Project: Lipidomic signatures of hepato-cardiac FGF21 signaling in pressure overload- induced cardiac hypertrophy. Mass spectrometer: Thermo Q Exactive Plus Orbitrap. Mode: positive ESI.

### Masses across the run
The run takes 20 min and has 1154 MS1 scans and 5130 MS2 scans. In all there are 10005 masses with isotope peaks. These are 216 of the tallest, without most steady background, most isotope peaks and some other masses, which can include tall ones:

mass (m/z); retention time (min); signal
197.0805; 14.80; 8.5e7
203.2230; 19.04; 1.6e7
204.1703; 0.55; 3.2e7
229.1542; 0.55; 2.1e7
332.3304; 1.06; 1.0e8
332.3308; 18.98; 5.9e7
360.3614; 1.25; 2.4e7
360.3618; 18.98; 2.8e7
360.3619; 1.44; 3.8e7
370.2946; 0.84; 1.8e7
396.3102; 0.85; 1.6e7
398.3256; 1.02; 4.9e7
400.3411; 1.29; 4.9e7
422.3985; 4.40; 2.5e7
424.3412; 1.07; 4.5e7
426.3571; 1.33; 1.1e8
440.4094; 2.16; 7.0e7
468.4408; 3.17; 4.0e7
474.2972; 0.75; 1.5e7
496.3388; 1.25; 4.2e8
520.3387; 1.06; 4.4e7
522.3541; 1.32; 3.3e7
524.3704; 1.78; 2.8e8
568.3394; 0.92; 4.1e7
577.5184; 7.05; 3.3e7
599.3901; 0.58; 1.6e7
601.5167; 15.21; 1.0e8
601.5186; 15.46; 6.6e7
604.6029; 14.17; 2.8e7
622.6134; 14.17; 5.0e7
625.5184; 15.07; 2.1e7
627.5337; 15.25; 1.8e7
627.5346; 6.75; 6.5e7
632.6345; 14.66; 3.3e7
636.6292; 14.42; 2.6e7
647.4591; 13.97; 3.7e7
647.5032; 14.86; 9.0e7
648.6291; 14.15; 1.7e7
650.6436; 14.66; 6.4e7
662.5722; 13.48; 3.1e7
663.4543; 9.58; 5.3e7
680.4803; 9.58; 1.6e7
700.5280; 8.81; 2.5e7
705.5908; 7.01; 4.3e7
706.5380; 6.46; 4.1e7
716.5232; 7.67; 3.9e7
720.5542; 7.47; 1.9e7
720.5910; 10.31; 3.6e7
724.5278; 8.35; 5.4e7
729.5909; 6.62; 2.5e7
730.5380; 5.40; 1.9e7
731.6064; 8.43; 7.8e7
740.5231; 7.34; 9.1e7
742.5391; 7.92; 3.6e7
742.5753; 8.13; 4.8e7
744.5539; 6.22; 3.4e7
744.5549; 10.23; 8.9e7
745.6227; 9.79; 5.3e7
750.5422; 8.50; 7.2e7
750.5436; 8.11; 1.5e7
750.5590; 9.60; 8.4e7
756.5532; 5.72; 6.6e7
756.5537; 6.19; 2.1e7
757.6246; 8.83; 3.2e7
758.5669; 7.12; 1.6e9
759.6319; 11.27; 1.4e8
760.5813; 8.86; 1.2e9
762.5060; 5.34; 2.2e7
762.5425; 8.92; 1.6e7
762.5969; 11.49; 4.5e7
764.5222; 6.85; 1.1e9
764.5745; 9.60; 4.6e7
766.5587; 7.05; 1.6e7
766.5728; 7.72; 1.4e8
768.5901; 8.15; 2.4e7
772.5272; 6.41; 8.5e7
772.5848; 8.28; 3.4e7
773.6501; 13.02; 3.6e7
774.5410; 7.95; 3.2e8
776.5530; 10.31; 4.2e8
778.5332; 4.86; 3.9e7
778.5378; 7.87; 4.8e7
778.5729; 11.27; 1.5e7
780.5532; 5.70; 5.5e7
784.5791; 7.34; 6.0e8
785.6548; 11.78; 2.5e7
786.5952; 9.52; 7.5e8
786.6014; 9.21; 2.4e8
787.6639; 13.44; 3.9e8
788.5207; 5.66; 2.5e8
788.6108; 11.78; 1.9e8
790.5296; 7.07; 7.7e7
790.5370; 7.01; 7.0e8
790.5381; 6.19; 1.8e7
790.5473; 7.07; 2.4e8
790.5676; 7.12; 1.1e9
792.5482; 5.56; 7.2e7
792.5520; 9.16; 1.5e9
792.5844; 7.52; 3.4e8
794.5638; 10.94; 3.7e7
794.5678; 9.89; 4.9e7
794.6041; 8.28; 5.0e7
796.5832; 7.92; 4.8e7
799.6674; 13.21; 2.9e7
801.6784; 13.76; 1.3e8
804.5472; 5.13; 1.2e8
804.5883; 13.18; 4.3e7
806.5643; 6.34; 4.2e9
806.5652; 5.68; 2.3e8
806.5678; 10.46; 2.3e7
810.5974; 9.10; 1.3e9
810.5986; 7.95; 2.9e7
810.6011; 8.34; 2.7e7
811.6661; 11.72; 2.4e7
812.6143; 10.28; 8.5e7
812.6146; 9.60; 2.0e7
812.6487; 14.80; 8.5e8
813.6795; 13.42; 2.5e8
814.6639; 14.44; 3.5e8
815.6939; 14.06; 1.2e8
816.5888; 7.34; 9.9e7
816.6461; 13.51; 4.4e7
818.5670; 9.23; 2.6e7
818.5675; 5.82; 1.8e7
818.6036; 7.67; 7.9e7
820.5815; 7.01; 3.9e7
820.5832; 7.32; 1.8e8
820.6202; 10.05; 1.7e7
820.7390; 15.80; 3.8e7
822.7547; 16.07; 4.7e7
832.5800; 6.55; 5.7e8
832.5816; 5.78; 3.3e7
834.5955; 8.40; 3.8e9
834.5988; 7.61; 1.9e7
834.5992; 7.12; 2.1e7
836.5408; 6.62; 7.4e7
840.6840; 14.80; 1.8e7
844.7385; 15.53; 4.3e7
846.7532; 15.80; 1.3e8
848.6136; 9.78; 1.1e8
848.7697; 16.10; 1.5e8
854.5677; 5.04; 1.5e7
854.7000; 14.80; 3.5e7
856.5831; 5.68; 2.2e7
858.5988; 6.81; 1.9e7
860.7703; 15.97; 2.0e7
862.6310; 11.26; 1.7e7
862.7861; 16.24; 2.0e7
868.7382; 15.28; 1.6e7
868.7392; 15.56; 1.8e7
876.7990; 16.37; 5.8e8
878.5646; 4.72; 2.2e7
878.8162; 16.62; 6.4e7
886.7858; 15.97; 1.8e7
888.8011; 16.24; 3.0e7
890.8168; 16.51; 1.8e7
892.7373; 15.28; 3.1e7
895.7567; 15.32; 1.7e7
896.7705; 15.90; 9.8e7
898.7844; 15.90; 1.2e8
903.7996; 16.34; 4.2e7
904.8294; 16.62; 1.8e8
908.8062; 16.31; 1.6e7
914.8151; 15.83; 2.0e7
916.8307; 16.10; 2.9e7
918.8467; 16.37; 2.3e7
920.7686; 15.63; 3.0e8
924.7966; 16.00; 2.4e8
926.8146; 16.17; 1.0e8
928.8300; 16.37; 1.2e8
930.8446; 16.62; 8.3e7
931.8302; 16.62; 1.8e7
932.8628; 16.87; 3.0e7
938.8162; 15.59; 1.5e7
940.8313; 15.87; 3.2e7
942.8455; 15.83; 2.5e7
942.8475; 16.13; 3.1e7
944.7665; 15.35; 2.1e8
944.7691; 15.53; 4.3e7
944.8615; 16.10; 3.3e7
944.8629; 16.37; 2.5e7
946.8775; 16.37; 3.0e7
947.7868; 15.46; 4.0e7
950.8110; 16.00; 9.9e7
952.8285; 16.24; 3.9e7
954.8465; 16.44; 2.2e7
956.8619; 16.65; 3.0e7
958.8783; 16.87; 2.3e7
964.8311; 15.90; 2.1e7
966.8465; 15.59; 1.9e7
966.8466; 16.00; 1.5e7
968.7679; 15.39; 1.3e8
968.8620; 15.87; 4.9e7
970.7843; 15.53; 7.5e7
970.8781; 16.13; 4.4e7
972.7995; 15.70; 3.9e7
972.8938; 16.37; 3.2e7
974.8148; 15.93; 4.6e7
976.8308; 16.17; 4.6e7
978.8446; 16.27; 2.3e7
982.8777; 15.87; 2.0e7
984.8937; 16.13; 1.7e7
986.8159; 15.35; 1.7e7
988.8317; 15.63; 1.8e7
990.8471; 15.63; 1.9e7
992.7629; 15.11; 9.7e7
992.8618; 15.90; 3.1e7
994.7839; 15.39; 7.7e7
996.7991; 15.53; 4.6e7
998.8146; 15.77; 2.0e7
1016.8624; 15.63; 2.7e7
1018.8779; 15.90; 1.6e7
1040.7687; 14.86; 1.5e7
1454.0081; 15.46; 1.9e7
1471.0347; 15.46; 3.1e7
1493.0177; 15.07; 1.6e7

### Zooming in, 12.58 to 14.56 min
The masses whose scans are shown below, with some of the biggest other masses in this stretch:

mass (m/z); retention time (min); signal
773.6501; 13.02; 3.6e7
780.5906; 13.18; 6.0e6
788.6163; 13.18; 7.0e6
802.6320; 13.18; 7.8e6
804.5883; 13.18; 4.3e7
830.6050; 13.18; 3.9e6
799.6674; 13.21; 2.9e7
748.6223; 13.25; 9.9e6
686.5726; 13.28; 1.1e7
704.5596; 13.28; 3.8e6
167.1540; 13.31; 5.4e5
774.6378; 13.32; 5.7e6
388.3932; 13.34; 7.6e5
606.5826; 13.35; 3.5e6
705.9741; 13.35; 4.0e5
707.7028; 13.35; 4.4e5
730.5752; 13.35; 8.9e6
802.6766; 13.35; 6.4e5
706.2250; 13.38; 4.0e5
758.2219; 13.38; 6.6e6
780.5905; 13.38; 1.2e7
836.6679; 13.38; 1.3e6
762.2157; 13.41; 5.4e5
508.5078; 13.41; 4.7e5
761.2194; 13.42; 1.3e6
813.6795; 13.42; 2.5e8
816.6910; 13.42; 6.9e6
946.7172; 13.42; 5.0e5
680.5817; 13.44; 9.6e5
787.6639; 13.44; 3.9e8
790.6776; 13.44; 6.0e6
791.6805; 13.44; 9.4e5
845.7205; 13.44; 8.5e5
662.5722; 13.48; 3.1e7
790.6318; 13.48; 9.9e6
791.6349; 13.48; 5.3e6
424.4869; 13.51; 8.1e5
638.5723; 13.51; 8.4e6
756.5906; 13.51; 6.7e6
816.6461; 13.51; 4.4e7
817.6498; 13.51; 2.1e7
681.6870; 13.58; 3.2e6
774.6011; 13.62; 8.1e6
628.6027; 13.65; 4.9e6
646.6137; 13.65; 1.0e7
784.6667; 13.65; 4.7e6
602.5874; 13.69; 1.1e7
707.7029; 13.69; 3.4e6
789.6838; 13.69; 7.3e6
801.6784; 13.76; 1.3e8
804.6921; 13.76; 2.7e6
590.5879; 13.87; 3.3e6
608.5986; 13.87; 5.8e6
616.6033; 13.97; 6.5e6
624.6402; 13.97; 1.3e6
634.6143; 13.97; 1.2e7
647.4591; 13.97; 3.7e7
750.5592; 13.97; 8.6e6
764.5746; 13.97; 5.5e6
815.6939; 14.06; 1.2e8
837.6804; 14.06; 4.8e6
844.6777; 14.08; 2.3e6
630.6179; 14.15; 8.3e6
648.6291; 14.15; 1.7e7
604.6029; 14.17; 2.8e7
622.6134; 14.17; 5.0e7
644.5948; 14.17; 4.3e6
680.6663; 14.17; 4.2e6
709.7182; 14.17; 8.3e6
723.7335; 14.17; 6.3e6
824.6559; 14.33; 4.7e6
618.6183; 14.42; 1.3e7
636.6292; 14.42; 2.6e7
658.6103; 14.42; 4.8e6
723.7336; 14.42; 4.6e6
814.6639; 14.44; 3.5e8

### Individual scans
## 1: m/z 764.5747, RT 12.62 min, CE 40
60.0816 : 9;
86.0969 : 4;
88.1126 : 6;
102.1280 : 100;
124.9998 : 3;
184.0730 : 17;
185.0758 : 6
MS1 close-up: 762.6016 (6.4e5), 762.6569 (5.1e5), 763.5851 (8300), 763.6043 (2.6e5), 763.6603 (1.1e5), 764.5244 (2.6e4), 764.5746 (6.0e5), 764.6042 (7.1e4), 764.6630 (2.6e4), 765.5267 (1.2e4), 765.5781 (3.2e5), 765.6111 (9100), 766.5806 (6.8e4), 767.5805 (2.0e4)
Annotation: Small ions: 102.1280 C6H16N+, 88.1126 C5H14N+, 60.0816 C3H10N+.

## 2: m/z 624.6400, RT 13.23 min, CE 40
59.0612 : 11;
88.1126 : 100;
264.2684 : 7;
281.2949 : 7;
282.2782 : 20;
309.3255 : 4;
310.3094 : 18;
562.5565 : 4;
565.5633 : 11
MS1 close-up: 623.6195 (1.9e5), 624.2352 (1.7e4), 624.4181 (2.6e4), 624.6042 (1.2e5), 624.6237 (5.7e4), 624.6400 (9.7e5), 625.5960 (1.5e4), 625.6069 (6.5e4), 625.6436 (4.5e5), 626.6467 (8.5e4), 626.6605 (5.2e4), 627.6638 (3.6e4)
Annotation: Small ions: 88.1126 C5H14N+, 59.0612 C2H7N2+. Ranked ion formulas (unconfirmed): C44H82N+ 0.15.

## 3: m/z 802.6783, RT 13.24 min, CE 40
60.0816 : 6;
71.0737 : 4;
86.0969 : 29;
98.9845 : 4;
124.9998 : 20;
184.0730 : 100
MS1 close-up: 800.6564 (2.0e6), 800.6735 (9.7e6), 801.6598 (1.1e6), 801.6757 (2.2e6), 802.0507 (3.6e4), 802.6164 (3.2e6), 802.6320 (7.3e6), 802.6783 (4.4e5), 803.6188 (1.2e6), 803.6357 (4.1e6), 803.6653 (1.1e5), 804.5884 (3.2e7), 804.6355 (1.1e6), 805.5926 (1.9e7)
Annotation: Tentative composition C45H93N3O6P+. Another ion of the same compound would help confirm this. The spectrum may be mixed.
Assigned peaks:
m/z 124.9998 C2H6O4P+
m/z 86.0969 C5H12N+
m/z 60.0816 C3H10N+

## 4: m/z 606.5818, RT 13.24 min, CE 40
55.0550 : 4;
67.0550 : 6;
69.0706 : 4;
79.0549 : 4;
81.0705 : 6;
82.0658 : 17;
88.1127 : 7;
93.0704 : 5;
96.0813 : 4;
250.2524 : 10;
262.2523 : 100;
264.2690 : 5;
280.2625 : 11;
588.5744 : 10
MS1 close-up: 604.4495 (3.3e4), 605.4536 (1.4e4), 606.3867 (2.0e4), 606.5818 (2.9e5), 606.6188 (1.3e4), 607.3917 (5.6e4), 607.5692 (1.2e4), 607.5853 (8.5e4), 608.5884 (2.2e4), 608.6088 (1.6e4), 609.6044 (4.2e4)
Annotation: Tentatively the lipid Cer 39:2;O2 (C39H75NO3, [M+H]+).
Assigned peaks:
m/z 588.5744 C39H74NO2+
m/z 264.2690 C18H34N+
m/z 262.2523 C18H32N+
m/z 250.2524 C17H32N+
m/z 93.0704 C7H9+
m/z 88.1127 C5H14N+
m/z 82.0658 C5H8N+
m/z 81.0705 C6H9+
m/z 69.0706 C5H9+
m/z 67.0550 C5H7+
m/z 55.0550 C4H7+

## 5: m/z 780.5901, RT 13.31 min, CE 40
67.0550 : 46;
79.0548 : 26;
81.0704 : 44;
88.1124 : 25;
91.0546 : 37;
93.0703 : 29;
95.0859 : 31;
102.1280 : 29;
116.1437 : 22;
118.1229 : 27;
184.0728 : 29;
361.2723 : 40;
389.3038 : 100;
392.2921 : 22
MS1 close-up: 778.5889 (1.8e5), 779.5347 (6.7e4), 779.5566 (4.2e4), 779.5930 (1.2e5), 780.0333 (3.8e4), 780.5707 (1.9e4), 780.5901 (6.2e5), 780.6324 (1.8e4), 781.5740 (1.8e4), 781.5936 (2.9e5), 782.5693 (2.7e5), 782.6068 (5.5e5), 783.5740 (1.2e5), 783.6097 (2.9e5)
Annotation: The ion is C45H83NO7P+. Class: Glycerophospholipids. A better scan would help confirm this.
Assigned peaks:
m/z 392.2921 C20H43NO4P+
m/z 184.0728 C5H15NO4P+
m/z 118.1229 C6H16NO+
m/z 116.1437 C7H18N+
m/z 102.1280 C6H16N+
m/z 95.0859 C7H11+
m/z 93.0703 C7H9+
m/z 91.0546 C7H7+
m/z 88.1124 C5H14N+
m/z 81.0704 C6H9+
m/z 79.0548 C6H7+
m/z 67.0550 C5H7+

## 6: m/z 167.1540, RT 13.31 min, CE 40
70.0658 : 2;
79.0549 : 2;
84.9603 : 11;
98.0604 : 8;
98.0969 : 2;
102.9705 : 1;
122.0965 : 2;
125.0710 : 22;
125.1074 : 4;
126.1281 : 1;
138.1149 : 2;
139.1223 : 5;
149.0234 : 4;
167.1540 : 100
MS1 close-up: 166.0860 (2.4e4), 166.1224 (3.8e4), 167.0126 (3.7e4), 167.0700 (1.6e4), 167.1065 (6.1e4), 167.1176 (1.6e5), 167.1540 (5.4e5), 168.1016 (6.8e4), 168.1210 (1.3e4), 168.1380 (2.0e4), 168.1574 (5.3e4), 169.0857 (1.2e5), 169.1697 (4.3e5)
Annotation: Tentative composition C10H19N2+.

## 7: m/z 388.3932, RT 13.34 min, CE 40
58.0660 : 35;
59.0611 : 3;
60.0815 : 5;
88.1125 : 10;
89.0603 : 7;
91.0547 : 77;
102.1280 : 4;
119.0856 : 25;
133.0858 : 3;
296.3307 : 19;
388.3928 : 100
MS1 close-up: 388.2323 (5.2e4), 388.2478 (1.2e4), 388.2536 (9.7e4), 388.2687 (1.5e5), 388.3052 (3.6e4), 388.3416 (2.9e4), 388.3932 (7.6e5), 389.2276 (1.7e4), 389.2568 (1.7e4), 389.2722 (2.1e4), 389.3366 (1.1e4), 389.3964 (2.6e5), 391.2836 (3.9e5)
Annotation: Likely N-Benzyldimethylstearyl ammonium, CCCCCCCCCCCCCCCCCC[N+](C)(C)Cc1ccccc1 or a close isomer (C27H50N, [M]+). Class: Benzene and substituted derivatives.
Assigned peaks:
m/z 388.3928 precursor
m/z 296.3307 C20H42N+
m/z 119.0856 C9H11+
m/z 102.1280 C6H16N+
m/z 91.0547 C7H7+
m/z 88.1125 C5H14N+
m/z 60.0815 C3H10N+
m/z 58.0660 C3H8N+

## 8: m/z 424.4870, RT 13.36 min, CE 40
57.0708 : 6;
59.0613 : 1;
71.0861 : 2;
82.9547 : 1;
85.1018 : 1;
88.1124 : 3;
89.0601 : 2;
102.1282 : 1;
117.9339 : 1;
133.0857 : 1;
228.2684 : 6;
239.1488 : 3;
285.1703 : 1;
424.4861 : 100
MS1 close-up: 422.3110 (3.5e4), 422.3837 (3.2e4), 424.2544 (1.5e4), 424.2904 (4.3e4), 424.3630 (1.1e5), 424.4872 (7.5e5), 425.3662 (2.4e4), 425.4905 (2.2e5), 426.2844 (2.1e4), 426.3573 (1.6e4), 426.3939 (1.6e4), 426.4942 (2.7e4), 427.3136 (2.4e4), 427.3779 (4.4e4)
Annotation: Tentative composition C29H62N+. This spectrum alone may not be enough to confirm it.
Possible structures (probability):
N-methyl-N-tetradecyltetradecan-1-amine, CCCCCCCCCCCCCCN(C)CCCCCCCCCCCCCC as [M+H]+: 8%
butyl-didodecyl-methylazanium, CCCCCCCCCCCC[N+](C)(CCCC)CCCCCCCCCCCC as [M]+: 3%
none of these: 89%
Assigned peaks:
m/z 424.4861 precursor
m/z 228.2684 C15H34N+
m/z 102.1282 C6H16N+
m/z 88.1124 C5H14N+
m/z 85.1018 C6H13+
m/z 71.0861 C5H11+
m/z 57.0708 C4H9+

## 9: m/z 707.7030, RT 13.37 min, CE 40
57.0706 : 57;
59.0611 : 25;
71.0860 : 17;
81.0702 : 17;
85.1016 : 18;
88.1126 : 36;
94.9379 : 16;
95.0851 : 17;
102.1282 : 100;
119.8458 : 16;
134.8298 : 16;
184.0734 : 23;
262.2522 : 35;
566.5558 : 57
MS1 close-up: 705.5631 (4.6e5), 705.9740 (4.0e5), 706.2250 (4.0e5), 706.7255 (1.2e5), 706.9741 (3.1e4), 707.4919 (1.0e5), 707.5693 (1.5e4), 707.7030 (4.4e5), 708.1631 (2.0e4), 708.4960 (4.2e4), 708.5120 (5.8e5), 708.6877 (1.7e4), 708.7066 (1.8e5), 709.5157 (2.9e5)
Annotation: Small ions: 102.1282 C6H16N+, 95.0851 C7H11+, 88.1126 C5H14N+, 85.1016 C6H13+, 81.0702 C6H9+, 71.0860 C5H11+, 59.0611 C2H7N2+, 57.0706 C4H9+. Ranked ion formulas (unconfirmed): C45H91N2O3+ 0.30.

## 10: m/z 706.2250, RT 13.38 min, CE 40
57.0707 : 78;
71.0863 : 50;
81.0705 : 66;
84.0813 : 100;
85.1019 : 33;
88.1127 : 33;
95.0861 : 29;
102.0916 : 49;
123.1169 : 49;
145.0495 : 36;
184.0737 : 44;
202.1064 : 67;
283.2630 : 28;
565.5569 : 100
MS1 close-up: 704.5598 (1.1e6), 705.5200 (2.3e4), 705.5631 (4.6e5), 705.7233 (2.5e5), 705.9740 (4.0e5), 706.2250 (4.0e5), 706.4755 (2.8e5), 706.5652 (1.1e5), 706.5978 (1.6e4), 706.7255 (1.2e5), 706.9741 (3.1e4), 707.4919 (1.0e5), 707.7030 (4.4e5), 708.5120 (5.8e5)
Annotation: Small ions: 123.1169 C9H15+, 95.0861 C7H11+, 88.1127 C5H14N+, 85.1019 C6H13+, 84.0813 C5H10N+, 81.0705 C6H9+, 71.0863 C5H11+, 57.0707 C4H9+. The spectrum may be mixed.

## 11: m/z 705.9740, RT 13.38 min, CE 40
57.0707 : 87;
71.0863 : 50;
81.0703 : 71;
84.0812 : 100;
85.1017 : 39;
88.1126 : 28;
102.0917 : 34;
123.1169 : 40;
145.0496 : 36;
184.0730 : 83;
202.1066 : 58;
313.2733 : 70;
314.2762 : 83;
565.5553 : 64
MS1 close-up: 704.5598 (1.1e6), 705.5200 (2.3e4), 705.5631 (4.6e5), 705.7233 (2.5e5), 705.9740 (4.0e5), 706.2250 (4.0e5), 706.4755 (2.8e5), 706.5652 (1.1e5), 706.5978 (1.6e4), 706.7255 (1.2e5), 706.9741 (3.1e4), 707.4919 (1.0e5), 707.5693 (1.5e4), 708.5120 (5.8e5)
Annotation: Small ions: 123.1169 C9H15+, 88.1126 C5H14N+, 85.1017 C6H13+, 84.0812 C5H10N+, 81.0703 C6H9+, 71.0863 C5H11+, 57.0707 C4H9+. The spectrum may be mixed.

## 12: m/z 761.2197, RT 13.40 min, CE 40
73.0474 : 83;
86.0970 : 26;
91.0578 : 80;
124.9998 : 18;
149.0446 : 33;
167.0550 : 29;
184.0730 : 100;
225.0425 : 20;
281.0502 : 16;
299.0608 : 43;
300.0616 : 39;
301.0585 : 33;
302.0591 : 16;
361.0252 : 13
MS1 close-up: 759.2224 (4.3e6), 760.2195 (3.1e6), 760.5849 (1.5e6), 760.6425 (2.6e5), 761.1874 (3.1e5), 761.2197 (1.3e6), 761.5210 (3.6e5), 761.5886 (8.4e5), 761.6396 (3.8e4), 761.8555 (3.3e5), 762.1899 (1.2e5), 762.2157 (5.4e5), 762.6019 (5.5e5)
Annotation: Small ions: 86.0970 C5H12N+. The spectrum may be mixed.

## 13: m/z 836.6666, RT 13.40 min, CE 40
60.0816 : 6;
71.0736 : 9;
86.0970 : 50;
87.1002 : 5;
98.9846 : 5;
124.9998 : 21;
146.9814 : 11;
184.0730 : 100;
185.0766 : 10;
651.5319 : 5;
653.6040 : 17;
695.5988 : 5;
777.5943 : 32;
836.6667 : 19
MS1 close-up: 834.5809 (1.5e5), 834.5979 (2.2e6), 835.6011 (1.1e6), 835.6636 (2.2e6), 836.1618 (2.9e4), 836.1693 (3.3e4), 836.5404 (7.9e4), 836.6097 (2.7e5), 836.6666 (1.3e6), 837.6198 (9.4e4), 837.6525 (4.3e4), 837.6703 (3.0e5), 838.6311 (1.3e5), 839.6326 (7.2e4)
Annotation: Tentative composition C47H93N2NaO6P+. Class: Sphingolipids. The selected precursor is its M+1 isotope peak.

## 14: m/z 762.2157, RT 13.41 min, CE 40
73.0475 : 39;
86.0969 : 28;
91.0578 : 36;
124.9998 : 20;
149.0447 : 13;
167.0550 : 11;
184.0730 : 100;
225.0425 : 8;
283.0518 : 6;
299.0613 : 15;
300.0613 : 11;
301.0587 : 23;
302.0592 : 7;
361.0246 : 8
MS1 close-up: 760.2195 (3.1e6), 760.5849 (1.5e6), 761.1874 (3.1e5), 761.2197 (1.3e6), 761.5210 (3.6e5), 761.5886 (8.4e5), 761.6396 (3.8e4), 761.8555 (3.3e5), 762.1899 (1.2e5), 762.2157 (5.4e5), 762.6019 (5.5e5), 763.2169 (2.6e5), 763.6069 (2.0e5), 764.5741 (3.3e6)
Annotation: Small ions: 86.0969 C5H12N+. The spectrum may be mixed.

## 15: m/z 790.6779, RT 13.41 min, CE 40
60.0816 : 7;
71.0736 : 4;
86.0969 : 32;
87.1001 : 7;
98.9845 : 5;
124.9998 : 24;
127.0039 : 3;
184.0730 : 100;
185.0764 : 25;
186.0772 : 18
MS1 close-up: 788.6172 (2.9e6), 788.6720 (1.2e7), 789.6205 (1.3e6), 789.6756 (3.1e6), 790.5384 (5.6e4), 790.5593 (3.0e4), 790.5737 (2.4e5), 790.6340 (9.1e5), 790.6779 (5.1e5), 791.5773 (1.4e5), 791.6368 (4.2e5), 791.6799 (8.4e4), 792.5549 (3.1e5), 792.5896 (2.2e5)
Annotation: Tentatively the lipid SM 39:1;O2 (C44H89N2O6P, [M+NH4]+). Another ion of the same compound would help confirm this. The spectrum may be mixed.
Assigned peaks:
m/z 124.9998 C2H6O4P+
m/z 98.9845 H4O4P+
m/z 86.0969 C5H12N+
m/z 60.0816 C3H10N+

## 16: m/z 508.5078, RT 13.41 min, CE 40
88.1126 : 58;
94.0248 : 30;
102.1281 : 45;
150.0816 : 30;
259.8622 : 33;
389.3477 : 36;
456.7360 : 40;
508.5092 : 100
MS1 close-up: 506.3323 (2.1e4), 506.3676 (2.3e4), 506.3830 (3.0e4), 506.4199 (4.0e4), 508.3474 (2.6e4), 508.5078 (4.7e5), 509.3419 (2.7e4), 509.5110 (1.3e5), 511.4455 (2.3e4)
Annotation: Tentative composition C33H66NO2+. A better scan would help confirm this.

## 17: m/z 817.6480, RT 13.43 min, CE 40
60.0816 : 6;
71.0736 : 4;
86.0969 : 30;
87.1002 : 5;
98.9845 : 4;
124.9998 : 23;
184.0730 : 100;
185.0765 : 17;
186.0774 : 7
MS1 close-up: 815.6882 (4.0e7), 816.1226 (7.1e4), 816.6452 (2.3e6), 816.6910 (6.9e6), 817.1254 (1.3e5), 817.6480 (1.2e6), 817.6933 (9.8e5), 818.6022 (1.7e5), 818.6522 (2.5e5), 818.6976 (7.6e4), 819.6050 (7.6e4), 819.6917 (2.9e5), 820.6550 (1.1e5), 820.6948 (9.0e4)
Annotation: Lipid PC 38:1 (C46H90NO8P, [M+H]+); chains and positions are not fixed. The selected precursor is its M+1 isotope peak.

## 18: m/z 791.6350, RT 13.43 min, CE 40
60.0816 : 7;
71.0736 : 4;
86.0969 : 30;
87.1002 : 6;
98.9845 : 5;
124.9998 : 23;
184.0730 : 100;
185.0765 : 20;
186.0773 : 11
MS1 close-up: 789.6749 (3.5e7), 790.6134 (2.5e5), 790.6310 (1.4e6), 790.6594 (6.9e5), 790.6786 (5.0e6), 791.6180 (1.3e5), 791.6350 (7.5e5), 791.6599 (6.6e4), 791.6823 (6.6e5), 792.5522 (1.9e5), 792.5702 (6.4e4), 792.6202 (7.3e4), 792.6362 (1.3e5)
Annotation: The ion is C44H89NO8P+. Class: Glycerophospholipids. The selected precursor is its M+1 isotope peak. The spectrum may be mixed.

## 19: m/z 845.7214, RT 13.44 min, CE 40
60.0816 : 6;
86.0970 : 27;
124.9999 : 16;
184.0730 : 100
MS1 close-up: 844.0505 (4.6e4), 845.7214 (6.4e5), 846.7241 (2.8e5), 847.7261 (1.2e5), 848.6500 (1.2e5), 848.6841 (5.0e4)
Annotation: Small ions: 86.0970 C5H12N+, 60.0816 C3H10N+.

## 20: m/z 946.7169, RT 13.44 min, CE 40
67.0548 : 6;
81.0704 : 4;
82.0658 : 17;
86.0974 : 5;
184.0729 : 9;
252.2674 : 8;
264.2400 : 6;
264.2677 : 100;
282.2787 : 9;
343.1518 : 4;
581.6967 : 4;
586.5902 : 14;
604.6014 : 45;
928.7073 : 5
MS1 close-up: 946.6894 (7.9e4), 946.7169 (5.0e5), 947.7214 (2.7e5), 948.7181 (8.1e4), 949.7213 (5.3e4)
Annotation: The ion is C52H100NO13+. A better scan would help confirm this.

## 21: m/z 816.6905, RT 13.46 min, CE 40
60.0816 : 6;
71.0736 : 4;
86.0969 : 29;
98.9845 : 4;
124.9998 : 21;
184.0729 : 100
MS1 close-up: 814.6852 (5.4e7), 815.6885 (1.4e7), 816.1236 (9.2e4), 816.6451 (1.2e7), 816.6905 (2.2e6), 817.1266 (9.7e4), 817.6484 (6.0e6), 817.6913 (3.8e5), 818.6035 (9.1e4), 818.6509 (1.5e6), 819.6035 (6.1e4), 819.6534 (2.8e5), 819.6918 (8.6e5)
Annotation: Tentative composition C46H95N3O6P+. Another ion of the same compound would help confirm this. The spectrum may be mixed.
Assigned peaks:
m/z 124.9998 C2H6O4P+
m/z 86.0969 C5H12N+
m/z 60.0816 C3H10N+

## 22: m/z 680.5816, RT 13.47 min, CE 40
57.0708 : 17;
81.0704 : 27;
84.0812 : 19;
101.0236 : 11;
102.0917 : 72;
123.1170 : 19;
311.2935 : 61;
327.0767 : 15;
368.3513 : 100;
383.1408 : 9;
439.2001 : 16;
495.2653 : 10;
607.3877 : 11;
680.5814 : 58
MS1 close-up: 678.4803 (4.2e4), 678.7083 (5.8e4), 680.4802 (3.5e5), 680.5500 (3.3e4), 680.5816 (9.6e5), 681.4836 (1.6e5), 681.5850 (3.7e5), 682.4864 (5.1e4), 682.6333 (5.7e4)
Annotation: Small ions: 123.1170 C9H15+, 101.0236 C4H5O3+, 84.0812 C5H10N+, 81.0704 C6H9+, 57.0708 C4H9+.

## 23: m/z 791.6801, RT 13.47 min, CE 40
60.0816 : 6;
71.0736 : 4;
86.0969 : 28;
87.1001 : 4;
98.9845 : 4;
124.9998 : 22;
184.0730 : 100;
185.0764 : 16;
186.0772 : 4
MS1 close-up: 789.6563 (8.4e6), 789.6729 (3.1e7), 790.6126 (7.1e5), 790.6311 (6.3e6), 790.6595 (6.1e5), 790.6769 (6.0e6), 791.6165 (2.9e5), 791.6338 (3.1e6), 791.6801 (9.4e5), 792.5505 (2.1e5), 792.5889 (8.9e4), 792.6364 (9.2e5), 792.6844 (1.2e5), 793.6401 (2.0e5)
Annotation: Tentatively the lipid SM 40:0;O2 (C45H93N2O6P, [M+H]+). The selected precursor is its M+2 isotope peak. The spectrum may be mixed.

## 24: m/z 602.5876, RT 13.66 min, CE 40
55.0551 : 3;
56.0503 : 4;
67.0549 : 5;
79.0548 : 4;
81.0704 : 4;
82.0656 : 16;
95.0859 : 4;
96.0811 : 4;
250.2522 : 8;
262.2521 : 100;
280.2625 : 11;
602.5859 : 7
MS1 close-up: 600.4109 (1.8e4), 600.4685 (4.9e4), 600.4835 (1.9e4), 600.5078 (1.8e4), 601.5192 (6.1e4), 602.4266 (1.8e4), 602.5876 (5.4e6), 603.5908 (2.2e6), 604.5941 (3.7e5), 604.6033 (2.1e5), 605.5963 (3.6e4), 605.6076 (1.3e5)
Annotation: The ion is C40H76NO2+.

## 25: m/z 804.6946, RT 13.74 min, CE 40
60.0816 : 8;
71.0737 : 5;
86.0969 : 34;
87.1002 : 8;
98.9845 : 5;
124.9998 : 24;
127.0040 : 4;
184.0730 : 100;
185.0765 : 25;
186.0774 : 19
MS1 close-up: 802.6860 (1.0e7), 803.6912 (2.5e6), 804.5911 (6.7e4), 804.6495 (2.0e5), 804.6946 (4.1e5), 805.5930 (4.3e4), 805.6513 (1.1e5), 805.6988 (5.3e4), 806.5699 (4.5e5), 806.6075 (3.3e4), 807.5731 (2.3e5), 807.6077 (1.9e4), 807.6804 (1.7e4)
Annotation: Small ions: 86.0969 C5H12N+, 60.0816 C3H10N+.

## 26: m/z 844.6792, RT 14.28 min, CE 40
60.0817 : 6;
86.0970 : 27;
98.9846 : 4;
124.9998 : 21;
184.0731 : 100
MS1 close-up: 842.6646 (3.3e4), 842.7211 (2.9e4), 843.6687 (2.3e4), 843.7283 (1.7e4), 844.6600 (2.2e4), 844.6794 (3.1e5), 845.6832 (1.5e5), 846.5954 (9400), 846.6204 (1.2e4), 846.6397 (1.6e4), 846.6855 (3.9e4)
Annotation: Level 3: PC 40:1 | C48H94NO8P | [M+H]+.
Assigned peaks:
m/z 184.0731 C5H15NO4P+
m/z 124.9998 C2H6O4P+
m/z 86.0970 C5H12N+
m/z 60.0817 C3H10N+

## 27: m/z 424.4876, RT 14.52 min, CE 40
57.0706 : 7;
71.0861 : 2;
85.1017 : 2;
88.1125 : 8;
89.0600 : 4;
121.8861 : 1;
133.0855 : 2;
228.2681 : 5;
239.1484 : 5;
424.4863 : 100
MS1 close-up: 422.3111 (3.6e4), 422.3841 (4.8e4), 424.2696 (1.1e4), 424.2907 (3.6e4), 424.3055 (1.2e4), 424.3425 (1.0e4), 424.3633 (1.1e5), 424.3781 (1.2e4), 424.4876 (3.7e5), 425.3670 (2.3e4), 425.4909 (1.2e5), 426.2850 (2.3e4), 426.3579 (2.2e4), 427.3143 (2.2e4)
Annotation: The ion is C29H62N+. Class: Organonitrogen compounds.
Possible structures (probability):
N-methyl-N-tetradecyltetradecan-1-amine, CCCCCCCCCCCCCCN(C)CCCCCCCCCCCCCC as [M+H]+: 10%
butyl-didodecyl-methylazanium, CCCCCCCCCCCC[N+](C)(CCCC)CCCCCCCCCCCC as [M]+: 6%
CCCCCCCCCCCCCC[N+](C)(CCCC)CCCCCCCCCC as [M]+ (in silico): 4%
dimethyl-tetradecyl-tridecylazanium, CCCCCCCCCCCCCC[N+](C)(C)CCCCCCCCCCCCC as [M]+: 4%
none of these: 76%
Assigned peaks:
m/z 424.4863 precursor
m/z 228.2681 C15H34N+
m/z 88.1125 C5H14N+
m/z 85.1017 C6H13+
m/z 71.0861 C5H11+
m/z 57.0706 C4H9+

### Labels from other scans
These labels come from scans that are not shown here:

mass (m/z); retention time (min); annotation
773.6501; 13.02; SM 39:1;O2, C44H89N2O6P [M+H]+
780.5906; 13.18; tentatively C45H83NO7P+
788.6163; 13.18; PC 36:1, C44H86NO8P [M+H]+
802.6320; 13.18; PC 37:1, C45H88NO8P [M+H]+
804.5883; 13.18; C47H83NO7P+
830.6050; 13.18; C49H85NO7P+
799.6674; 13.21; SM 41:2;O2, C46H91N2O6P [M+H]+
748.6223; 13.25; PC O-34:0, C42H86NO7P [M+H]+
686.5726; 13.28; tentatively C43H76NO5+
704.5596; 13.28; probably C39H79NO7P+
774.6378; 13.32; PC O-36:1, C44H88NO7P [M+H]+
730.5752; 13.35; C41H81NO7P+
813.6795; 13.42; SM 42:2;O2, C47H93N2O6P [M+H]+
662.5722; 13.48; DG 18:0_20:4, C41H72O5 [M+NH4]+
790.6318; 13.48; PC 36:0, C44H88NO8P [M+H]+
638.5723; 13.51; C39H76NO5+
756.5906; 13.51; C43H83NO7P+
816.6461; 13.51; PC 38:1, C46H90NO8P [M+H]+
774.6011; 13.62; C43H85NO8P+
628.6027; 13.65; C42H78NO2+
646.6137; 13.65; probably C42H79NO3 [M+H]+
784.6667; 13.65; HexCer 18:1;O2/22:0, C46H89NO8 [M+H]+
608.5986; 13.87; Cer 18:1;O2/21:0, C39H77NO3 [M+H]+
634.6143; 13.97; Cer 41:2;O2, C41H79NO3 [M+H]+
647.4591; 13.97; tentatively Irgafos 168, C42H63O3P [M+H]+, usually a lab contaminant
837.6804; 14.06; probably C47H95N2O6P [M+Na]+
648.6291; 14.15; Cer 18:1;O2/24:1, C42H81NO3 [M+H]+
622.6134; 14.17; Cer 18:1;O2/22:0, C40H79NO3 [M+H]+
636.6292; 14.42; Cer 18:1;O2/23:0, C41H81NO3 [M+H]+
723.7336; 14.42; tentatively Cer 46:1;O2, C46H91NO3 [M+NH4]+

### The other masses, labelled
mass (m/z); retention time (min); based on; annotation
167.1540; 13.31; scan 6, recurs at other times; tentatively C10H19N2+ (perhaps background, or a peak's tail)
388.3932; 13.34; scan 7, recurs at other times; likely N-Benzyldimethylstearyl ammonium or an isomer, C27H50N [M]+, usually a lab contaminant (perhaps background, or a peak's tail)
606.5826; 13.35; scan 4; tentatively Cer 39:2;O2, C39H75NO3 [M+H]+
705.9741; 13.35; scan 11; unassigned
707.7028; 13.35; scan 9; unassigned
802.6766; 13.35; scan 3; tentatively C45H93N3O6P+ (the spectrum may be mixed)
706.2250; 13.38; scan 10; unassigned
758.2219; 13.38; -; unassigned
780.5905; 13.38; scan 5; probably C45H83NO7P+
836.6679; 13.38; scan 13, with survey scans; probably an isotope peak of 835.6642
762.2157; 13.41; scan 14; unassigned
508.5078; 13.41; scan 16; tentatively C33H66NO2+
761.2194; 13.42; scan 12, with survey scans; probably an isotope peak of 758.2219
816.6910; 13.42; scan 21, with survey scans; probably an isotope peak of 813.6795, and not the ion that its scan alone suggests
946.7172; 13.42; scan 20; probably C52H100NO13+
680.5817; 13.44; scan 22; unassigned
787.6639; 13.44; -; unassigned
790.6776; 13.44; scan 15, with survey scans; probably an isotope peak of 787.6639, and not the ion that its scan alone suggests
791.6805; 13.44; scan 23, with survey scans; probably an isotope peak of 787.6639
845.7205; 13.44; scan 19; unassigned
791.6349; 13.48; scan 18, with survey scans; probably an isotope peak of 790.6318
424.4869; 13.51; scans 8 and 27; tentatively C29H62N+
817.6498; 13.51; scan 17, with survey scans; probably an isotope peak of 816.6461
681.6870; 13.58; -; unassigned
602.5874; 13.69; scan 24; probably C40H76NO2+
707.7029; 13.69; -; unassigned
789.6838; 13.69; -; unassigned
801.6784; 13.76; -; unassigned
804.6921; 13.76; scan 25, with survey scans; probably an isotope peak of 801.6784
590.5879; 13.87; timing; probably [M+H-H2O]+ of the molecule that gives 608.5986 (Cer 18:1;O2/21:0)
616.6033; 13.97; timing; probably [M+H-H2O]+ of the molecule that gives 634.6143 (Cer 41:2;O2)
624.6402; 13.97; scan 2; unassigned
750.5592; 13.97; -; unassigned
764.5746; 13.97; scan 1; unassigned
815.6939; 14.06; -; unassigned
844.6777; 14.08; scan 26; PC 40:1, C48H94NO8P [M+H]+
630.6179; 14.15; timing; probably [M+H-H2O]+ of the molecule that gives 648.6291 (Cer 18:1;O2/24:1)
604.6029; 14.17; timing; probably [M+H-H2O]+ of the molecule that gives 622.6134 (Cer 18:1;O2/22:0)
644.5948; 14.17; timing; probably [M+Na]+ of the molecule that gives 622.6134 (Cer 18:1;O2/22:0)
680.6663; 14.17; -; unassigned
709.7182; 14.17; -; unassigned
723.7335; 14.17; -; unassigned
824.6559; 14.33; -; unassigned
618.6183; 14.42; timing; probably [M+H-H2O]+ of the molecule that gives 636.6292 (Cer 18:1;O2/23:0)
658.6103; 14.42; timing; probably [M+Na]+ of the molecule that gives 636.6292 (Cer 18:1;O2/23:0)
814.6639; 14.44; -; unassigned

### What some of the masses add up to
- At 13.87 min, 2 masses probably come from one molecule, Cer 18:1;O2/21:0 (C39H77NO3): 608.5986 [M+H]+ and 590.5879 [M+H-H2O]+.
- At 13.97 min, 2 masses probably come from one molecule, Cer 41:2;O2 (C41H79NO3): 634.6143 [M+H]+ and 616.6033 [M+H-H2O]+.
- At 14.15 min, 2 masses probably come from one molecule, Cer 18:1;O2/24:1 (C42H81NO3): 648.6291 [M+H]+ and 630.6179 [M+H-H2O]+.
- At 14.17 min, 3 masses probably come from one molecule, Cer 18:1;O2/22:0 (C40H79NO3): 622.6134 [M+H]+, 644.5948 [M+Na]+ and 604.6029 [M+H-H2O]+.
- At 14.42 min, 3 masses probably come from one molecule, Cer 18:1;O2/23:0 (C41H81NO3): 636.6292 [M+H]+, 658.6103 [M+Na]+ and 618.6183 [M+H-H2O]+.